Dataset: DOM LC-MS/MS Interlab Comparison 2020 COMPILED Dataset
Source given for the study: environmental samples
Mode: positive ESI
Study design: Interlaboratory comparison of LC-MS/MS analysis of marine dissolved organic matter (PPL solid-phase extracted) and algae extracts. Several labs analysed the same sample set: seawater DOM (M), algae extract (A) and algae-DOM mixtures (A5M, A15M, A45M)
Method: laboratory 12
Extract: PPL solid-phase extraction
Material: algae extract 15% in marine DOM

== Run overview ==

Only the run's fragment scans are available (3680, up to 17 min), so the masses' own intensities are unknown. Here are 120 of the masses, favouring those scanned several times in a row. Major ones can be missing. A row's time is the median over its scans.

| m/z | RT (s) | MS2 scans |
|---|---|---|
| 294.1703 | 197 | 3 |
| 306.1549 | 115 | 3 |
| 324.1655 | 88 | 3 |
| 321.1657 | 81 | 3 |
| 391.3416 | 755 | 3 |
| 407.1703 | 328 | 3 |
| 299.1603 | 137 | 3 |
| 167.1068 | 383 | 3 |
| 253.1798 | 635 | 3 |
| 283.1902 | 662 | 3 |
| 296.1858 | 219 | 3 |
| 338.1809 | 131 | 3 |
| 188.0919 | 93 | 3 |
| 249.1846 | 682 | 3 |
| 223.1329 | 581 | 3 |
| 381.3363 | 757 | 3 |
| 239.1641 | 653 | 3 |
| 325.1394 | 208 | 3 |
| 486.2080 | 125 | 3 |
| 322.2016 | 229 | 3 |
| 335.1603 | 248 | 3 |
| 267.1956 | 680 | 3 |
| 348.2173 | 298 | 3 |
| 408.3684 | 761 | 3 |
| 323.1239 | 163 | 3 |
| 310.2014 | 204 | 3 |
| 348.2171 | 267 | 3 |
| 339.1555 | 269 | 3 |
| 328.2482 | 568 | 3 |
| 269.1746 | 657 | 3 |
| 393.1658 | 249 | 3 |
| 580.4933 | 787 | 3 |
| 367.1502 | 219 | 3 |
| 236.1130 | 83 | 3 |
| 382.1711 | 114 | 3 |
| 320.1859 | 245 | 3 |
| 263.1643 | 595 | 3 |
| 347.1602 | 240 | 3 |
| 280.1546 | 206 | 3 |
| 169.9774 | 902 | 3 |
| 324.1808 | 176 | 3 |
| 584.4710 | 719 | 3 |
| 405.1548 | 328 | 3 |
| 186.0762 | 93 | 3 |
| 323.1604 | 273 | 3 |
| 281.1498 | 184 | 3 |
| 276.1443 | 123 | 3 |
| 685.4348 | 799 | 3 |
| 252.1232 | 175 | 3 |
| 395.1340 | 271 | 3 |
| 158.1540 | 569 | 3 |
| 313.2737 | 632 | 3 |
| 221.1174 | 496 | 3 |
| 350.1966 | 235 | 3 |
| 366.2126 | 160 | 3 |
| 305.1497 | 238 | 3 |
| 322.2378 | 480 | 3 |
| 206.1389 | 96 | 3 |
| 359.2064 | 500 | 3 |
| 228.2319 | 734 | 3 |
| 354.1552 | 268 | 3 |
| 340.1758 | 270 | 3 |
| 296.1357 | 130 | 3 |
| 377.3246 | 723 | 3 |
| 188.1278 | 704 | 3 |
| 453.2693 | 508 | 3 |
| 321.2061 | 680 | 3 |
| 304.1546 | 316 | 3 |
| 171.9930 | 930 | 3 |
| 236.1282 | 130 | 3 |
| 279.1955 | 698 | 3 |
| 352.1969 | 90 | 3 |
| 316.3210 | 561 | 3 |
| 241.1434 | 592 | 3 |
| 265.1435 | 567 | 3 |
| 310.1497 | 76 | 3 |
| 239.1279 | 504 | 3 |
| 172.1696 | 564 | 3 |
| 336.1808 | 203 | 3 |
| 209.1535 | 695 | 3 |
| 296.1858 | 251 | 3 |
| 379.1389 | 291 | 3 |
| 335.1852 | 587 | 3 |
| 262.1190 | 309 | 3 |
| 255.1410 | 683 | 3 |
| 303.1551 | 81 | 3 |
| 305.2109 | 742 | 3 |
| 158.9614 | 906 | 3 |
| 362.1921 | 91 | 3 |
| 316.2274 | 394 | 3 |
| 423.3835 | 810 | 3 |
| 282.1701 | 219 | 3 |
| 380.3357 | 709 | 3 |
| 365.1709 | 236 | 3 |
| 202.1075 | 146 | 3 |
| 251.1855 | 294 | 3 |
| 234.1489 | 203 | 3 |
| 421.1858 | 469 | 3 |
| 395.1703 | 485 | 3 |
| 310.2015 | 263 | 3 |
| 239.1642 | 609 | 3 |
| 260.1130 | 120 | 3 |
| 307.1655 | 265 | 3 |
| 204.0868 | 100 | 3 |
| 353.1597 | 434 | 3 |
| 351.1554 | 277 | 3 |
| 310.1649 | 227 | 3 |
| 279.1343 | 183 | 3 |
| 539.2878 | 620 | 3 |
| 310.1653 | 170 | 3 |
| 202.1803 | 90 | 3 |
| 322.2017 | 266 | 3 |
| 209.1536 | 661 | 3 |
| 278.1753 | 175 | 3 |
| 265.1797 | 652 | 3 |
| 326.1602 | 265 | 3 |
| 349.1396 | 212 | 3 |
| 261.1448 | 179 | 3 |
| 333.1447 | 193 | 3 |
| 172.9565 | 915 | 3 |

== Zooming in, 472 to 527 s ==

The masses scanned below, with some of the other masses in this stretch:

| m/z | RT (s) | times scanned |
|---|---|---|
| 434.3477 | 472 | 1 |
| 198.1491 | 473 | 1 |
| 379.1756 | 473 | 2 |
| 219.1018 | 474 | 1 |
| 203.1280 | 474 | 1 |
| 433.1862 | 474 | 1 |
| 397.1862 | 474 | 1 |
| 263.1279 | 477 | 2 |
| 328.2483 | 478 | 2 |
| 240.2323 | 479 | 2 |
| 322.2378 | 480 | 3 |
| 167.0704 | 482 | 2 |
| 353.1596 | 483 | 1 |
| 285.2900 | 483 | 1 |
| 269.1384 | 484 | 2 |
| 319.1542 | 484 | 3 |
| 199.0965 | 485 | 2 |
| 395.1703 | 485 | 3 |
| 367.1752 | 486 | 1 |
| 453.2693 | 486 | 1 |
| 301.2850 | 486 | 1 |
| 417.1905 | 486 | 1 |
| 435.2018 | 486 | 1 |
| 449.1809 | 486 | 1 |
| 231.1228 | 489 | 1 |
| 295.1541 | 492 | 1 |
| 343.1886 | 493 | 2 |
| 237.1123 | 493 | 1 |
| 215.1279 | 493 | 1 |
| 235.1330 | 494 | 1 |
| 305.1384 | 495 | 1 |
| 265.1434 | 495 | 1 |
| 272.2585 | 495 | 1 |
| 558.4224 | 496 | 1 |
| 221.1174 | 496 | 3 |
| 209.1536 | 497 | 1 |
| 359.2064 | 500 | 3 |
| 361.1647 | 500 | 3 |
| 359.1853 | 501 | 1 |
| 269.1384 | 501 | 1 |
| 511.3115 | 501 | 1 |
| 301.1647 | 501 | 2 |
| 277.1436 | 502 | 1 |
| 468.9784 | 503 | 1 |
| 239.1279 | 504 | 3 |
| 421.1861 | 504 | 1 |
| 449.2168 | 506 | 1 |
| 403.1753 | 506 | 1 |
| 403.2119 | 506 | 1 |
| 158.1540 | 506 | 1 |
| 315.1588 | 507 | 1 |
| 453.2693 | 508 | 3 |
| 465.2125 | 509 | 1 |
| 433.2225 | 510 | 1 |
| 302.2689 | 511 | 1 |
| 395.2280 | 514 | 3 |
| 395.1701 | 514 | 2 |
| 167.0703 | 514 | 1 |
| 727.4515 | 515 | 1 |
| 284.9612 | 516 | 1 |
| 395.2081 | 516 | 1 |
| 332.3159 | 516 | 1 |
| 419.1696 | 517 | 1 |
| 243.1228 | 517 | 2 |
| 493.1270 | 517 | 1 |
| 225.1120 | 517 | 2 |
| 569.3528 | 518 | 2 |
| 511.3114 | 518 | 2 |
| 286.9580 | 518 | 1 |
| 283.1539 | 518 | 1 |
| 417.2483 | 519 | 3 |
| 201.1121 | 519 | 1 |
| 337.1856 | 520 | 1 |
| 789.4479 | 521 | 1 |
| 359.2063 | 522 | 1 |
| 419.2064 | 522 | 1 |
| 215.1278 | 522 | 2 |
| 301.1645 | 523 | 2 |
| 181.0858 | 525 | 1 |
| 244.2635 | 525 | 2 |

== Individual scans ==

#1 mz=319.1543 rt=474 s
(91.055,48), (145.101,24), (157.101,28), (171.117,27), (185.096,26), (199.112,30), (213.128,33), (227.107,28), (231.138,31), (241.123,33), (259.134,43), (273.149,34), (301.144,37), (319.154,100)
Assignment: Ion formula C18H23O5+; adduct and structure open.

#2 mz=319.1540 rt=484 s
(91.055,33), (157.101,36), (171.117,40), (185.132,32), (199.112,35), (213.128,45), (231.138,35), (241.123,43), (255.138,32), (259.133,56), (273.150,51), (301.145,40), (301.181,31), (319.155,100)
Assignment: Precursor loses H2O to 301.145, CH2O2 to 273.150, C2H4O2 to 259.133, C6H10O5 to 157.101. Ion formula C18H23O5+; adduct and structure open. This scan alone may not settle the call.

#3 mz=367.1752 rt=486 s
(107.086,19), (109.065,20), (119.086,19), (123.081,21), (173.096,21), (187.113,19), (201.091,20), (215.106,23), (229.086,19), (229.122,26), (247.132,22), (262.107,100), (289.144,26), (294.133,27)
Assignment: Precursor loses C6H12O6 to 187.113. Ion C19H27O7+, likely [M+H]+ of C19H26O7; structure open.

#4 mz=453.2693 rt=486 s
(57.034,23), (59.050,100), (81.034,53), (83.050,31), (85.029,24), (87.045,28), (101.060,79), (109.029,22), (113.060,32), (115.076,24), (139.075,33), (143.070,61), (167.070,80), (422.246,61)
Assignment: Ion C21H41O10+, likely [M+H]+ of C21H40O10; structure open. This scan alone may not settle the call.

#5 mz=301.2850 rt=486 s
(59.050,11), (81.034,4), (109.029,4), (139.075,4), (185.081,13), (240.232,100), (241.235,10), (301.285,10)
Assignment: Ion C17H37N2O2+, likely [M+H]+ of C17H36N2O2; structure open.
Ranked candidates for C17H36N2O2 [M+H]+: lauramidopropyl dimethylamine oxide, CCCCCCCCCCCC(=O)NCCC[N+](C)(C)[O-] 0.26; other 0.74

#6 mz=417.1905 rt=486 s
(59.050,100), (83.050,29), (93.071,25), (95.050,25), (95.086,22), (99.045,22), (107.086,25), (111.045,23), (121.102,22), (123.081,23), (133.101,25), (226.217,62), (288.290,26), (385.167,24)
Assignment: Ion C23H29O7+, likely [M+H]+ of C23H28O7; structure open.

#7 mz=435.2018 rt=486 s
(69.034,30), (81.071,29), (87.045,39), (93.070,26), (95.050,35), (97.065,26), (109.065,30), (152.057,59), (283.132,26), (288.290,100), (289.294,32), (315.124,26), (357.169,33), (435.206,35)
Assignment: Ion C23H31O8+, likely [M+H]+ of C23H30O8; structure open.

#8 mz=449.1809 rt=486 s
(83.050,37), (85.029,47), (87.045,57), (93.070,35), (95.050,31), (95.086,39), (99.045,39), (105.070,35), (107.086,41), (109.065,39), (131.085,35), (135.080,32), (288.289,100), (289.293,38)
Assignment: Small ions: 109.065 C7H9O+, 107.086 C8H11+, 95.086 C7H11+, 87.045 C4H7O2+, 85.029 C4H5O2+. No confident formula. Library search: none.

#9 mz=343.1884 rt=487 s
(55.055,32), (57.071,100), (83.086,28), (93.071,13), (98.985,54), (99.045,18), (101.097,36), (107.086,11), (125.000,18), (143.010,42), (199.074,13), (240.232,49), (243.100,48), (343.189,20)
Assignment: Tentative composition C14H32O7P+.
Ranked candidates for C14H31O7P [M+H]+: bis(2-butoxyethyl) 2-hydroxyethyl phosphate, CCCCOCCOP(=O)(OCCO)OCCOCCCC 0.27; other 0.73

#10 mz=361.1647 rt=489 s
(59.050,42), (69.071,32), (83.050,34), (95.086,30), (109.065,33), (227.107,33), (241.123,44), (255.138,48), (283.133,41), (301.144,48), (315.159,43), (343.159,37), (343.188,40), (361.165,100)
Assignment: Precursor loses C2H4O2 to 301.144. Ion C20H25O6+, likely [M+H]+ of C20H24O6; structure open.

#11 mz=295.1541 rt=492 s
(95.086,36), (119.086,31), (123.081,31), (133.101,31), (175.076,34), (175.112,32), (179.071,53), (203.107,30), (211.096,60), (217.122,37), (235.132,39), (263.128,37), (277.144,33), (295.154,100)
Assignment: Precursor loses H2O to 277.144, CH4O to 263.128. Ion C16H23O5+, likely [M+H]+ of C16H22O5; structure open.

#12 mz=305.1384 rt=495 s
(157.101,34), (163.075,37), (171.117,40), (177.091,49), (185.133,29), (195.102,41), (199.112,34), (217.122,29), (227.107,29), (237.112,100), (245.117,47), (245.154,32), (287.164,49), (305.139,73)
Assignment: Ion formula C17H21O5+; adduct and structure open.

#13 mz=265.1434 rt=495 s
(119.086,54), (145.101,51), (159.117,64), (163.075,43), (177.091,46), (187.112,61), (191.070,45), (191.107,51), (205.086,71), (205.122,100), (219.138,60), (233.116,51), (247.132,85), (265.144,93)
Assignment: Precursor loses H2O to 247.132, CH2O2 to 219.138, C2H4O2 to 205.122, C6H10O4 to 119.086. Ion formula C15H21O4+; adduct and structure open. This scan alone may not settle the call.

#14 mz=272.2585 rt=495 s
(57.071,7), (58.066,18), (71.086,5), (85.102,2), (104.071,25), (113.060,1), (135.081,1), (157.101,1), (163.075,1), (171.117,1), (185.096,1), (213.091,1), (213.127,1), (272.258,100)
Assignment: Ion C16H34NO2+, likely [M+H]+ of C16H33NO2; structure open. Class: Carboxylic acids and derivatives.
Ranked candidates for C16H33NO2 [M+H]+: 2-(Dodecyldimethylammonio)acetate, CCCCCCCCCCCC[N+](C)(C)CC(=O)[O-] 0.48; other 0.52

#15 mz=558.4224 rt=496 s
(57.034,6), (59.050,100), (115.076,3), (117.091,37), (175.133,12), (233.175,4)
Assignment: [M+NH4]+ of C27H56O10, probably PPG (9), CC(O)COC(C)COC(C)COC(C)COC(C)COC(C)COC(C)COC(C)COC(C)CO. Class: Organooxygen compounds.
Ranked candidates for C27H56O10 [M+NH4]+: PPG (9), CC(O)COC(C)COC(C)COC(C)COC(C)COC(C)COC(C)COC(C)COC(C)CO 0.88; other 0.12

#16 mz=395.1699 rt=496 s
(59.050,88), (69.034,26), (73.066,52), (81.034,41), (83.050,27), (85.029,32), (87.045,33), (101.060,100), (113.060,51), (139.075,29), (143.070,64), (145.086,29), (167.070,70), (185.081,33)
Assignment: Ion C20H27O8+, likely [M+H]+ of C20H26O8; structure open.

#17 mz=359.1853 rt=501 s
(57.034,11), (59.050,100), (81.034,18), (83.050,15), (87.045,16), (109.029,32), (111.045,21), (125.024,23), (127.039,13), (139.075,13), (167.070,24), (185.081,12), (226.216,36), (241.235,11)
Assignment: Ion formula C21H27O5+; adduct and structure open.

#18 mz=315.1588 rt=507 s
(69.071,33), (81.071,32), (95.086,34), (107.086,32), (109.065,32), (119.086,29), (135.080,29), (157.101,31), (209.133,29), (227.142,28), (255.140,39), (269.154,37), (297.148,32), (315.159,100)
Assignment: Ion formula C19H23O4+; adduct and structure open.

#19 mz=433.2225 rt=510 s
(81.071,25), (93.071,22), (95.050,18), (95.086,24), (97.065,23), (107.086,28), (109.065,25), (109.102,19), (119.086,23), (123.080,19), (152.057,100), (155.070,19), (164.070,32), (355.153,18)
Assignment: Small ions: 119.086 C9H11+, 109.065 C7H9O+, 107.086 C8H11+, 95.086 C7H11+, 81.071 C6H9+. No confident formula. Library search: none.

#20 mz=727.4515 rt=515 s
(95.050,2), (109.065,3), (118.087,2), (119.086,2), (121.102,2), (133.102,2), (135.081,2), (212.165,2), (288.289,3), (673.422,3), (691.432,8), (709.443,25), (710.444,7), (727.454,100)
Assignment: Precursor loses H2O to 709.443, 2 H2O to 691.432, 3 H2O to 673.422. Small ions: 135.081 C9H11O+, 119.086 C9H11+, 118.087 C5H12NO2+, 109.065 C7H9O+, 95.050 C6H7O+. Ranked ion formulas (unconfirmed): C41H63N2O9+ 0.16. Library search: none.

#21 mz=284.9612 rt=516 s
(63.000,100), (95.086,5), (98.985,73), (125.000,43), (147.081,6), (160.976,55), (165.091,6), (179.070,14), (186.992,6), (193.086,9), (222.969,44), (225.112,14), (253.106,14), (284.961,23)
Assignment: Ion C6H13Cl3O4P+, likely [M+H]+ of C6H12Cl3O4P; structure open.
Ranked candidates for C6H12Cl3O4P [M+H]+: Tris(2-chloroethyl) phosphate, O=P(OCCCl)(OCCCl)OCCCl 0.35; other 0.65

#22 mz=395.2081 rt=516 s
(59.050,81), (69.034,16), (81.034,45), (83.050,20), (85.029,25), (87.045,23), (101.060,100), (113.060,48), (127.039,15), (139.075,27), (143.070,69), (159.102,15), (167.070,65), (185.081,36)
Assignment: Tentative composition C21H31O7+. Another ion of the same compound would help confirm this.

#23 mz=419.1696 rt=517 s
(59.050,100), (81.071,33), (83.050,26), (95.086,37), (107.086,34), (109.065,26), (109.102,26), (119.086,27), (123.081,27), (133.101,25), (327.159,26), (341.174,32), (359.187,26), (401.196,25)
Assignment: Ion C22H27O8+, likely [M+H]+ of C22H26O8; structure open.

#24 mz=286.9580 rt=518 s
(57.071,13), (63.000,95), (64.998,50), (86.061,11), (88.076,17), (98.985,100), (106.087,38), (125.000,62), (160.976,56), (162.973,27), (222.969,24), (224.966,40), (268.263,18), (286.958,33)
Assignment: Tentative composition C6H13Cl3O4P+. The selected precursor is its M+2 isotope peak.

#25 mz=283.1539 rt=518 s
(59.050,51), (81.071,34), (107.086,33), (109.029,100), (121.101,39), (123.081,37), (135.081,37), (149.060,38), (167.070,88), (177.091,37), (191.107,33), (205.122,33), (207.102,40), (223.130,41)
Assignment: Ion C15H23O5+, likely [M+H]+ of C15H22O5; structure open.

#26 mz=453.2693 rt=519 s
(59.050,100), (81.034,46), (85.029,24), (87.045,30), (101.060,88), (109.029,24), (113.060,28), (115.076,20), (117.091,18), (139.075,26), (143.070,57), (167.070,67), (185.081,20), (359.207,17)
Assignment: Ion C21H41O10+, likely [M+H]+ of C21H40O10; structure open.

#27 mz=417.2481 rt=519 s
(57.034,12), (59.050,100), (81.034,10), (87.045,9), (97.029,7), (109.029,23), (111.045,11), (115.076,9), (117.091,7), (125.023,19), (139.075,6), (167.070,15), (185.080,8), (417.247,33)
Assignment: Tentative composition C21H37O8+.

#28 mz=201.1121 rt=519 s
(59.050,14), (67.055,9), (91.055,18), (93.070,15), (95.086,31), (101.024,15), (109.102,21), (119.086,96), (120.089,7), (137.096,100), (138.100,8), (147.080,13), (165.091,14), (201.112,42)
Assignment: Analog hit: Azelaic acid | O=C(O)CCCCCCCC(=O)O | [M+H]+ | delta +12.0000 | +C. So [M+H]+ of C10H16O4. The link is tentative.

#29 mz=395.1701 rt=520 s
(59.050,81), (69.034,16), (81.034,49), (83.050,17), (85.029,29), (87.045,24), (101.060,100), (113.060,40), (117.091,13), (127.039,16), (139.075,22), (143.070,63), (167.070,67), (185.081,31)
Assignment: Ion C20H27O8+, likely [M+H]+ of C20H26O8; structure open.

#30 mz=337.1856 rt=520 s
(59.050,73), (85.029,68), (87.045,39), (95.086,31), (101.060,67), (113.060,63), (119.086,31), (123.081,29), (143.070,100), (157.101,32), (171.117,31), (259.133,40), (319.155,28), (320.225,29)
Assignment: Ion C15H29O8+, likely [M+H]+ of C15H28O8; structure open.

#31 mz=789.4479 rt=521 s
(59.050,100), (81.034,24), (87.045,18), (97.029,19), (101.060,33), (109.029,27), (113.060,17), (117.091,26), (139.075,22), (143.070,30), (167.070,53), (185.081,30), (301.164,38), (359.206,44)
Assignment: Small ions: 143.070 C7H11O3+, 117.091 C6H13O2+, 109.029 C6H5O2+, 101.060 C5H9O2+, 81.034 C5H5O+. No confident formula. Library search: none.

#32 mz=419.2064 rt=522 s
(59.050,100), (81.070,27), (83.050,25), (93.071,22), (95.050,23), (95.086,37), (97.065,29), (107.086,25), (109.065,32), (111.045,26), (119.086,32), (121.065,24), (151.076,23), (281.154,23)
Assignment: Ion formula C23H31O7+; adduct and structure open.

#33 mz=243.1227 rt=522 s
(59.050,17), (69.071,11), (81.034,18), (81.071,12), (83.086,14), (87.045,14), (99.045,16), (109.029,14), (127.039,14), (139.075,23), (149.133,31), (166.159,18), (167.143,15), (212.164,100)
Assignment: Precursor loses C6H10O5 to 81.071. Ion C12H19O5+, likely [M+H]+ of C12H18O5; structure open.

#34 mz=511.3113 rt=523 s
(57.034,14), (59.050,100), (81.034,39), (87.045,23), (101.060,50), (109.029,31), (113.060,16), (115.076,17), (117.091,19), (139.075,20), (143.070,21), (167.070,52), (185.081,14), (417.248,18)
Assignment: Tentative composition C24H47O11+.

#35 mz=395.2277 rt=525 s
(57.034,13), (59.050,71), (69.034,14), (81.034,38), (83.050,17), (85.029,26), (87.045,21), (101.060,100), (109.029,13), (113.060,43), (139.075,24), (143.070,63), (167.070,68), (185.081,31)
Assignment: Tentative composition C18H35O9+.

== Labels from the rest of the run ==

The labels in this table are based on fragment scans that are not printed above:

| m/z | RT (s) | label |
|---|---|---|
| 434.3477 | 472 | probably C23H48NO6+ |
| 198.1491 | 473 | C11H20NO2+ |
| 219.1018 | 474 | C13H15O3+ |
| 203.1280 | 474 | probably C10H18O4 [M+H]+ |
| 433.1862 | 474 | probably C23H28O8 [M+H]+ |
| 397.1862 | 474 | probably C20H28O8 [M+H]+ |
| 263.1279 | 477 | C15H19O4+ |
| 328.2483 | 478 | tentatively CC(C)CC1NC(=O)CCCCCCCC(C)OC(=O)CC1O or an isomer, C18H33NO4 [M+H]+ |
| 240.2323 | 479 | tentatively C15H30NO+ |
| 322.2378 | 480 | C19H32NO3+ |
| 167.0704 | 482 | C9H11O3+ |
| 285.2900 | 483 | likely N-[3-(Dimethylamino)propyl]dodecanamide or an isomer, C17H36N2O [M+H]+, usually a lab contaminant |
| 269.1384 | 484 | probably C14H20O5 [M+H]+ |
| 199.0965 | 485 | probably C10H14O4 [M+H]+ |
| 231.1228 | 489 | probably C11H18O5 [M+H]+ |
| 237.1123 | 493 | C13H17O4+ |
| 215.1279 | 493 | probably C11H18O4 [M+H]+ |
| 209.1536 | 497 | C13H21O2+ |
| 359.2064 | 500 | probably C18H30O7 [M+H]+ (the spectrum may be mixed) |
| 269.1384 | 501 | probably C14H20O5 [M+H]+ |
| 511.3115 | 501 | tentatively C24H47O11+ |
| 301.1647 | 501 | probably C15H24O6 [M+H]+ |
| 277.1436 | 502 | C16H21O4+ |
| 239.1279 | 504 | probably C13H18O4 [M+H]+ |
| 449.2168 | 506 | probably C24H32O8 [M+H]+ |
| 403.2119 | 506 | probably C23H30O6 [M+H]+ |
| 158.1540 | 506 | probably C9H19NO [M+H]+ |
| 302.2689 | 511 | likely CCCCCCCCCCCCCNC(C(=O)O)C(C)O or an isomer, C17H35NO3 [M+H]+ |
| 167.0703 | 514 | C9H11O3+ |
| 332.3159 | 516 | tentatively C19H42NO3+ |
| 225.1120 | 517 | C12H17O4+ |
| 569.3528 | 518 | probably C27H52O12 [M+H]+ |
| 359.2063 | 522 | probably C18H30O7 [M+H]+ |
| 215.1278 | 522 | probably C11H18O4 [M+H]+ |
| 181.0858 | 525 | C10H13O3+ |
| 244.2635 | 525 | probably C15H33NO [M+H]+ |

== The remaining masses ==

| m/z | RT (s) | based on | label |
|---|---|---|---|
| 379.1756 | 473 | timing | probably [M+H-H2O]+ of the molecule that gives 397.1862 (C20H28O8) |
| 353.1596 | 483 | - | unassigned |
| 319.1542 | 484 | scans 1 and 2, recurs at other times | C18H23O5+ (perhaps background, or a peak's tail) |
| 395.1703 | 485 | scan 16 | probably C20H26O8 [M+H]+ |
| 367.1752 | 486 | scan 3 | probably C19H26O7 [M+H]+ |
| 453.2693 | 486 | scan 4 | probably C21H40O10 [M+H]+ |
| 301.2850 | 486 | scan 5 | probably C17H36N2O2 [M+H]+ |
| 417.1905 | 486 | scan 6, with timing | probably [M+H-H2O]+ of the molecule that gives 435.2018 (C23H30O8) |
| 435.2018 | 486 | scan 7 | probably C23H30O8 [M+H]+ |
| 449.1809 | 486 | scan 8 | unassigned |
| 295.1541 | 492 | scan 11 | probably C16H22O5 [M+H]+ |
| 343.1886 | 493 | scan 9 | tentatively C14H32O7P+ |
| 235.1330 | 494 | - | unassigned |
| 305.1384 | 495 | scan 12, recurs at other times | C17H21O5+ (perhaps background, or a peak's tail) |
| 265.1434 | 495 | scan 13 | probably C15H21O4+ |
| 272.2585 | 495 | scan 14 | probably C16H33NO2 [M+H]+ |
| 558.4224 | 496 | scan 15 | likely PPG (9), C27H56O10 [M+NH4]+, usually a lab contaminant |
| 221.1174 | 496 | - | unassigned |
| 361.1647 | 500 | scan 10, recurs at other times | probably C20H24O6 [M+H]+ (perhaps background, or a peak's tail) |
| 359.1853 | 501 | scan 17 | C21H27O5+ |
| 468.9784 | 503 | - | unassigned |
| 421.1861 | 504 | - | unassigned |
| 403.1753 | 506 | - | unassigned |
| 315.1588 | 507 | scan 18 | C19H23O4+ |
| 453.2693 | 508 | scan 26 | probably C21H40O10 [M+H]+ |
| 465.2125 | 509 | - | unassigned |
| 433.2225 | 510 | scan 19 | unassigned |
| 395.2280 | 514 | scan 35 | tentatively C18H35O9+ |
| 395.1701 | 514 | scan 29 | probably C20H26O8 [M+H]+ |
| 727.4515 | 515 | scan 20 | unassigned |
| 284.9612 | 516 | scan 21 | probably C6H12Cl3O4P [M+H]+ |
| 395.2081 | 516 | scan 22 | tentatively C21H31O7+ |
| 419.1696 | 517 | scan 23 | probably C22H26O8 [M+H]+ |
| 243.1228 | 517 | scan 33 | probably C12H18O5 [M+H]+ |
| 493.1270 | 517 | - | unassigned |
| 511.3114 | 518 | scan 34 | tentatively C24H47O11+ |
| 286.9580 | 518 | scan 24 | perhaps an isotope peak of C6H13Cl3O4P+ |
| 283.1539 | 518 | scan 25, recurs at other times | probably C15H22O5 [M+H]+ (perhaps background, or a peak's tail) |
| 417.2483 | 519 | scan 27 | tentatively C21H37O8+ |
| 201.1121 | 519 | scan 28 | probably C10H16O4 [M+H]+ |
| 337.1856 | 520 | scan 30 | probably C15H28O8 [M+H]+ |
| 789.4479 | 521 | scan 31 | unassigned |
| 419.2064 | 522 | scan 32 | C23H31O7+ |
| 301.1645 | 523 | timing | probably [M+H-2H2O]+ of the molecule that gives 337.1856 (C15H28O8) |

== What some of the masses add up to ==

- At 474 s, 2 masses probably come from one molecule, C20H28O8: 397.1862 [M+H]+ and 379.1756 [M+H-H2O]+.
- At 486 s, 2 masses probably come from one molecule, C23H30O8: 435.2018 [M+H]+ and 417.1905 [M+H-H2O]+.
- At 520 s, 2 masses probably come from one molecule, C15H28O8: 337.1856 [M+H]+ and 301.1645 [M+H-2H2O]+.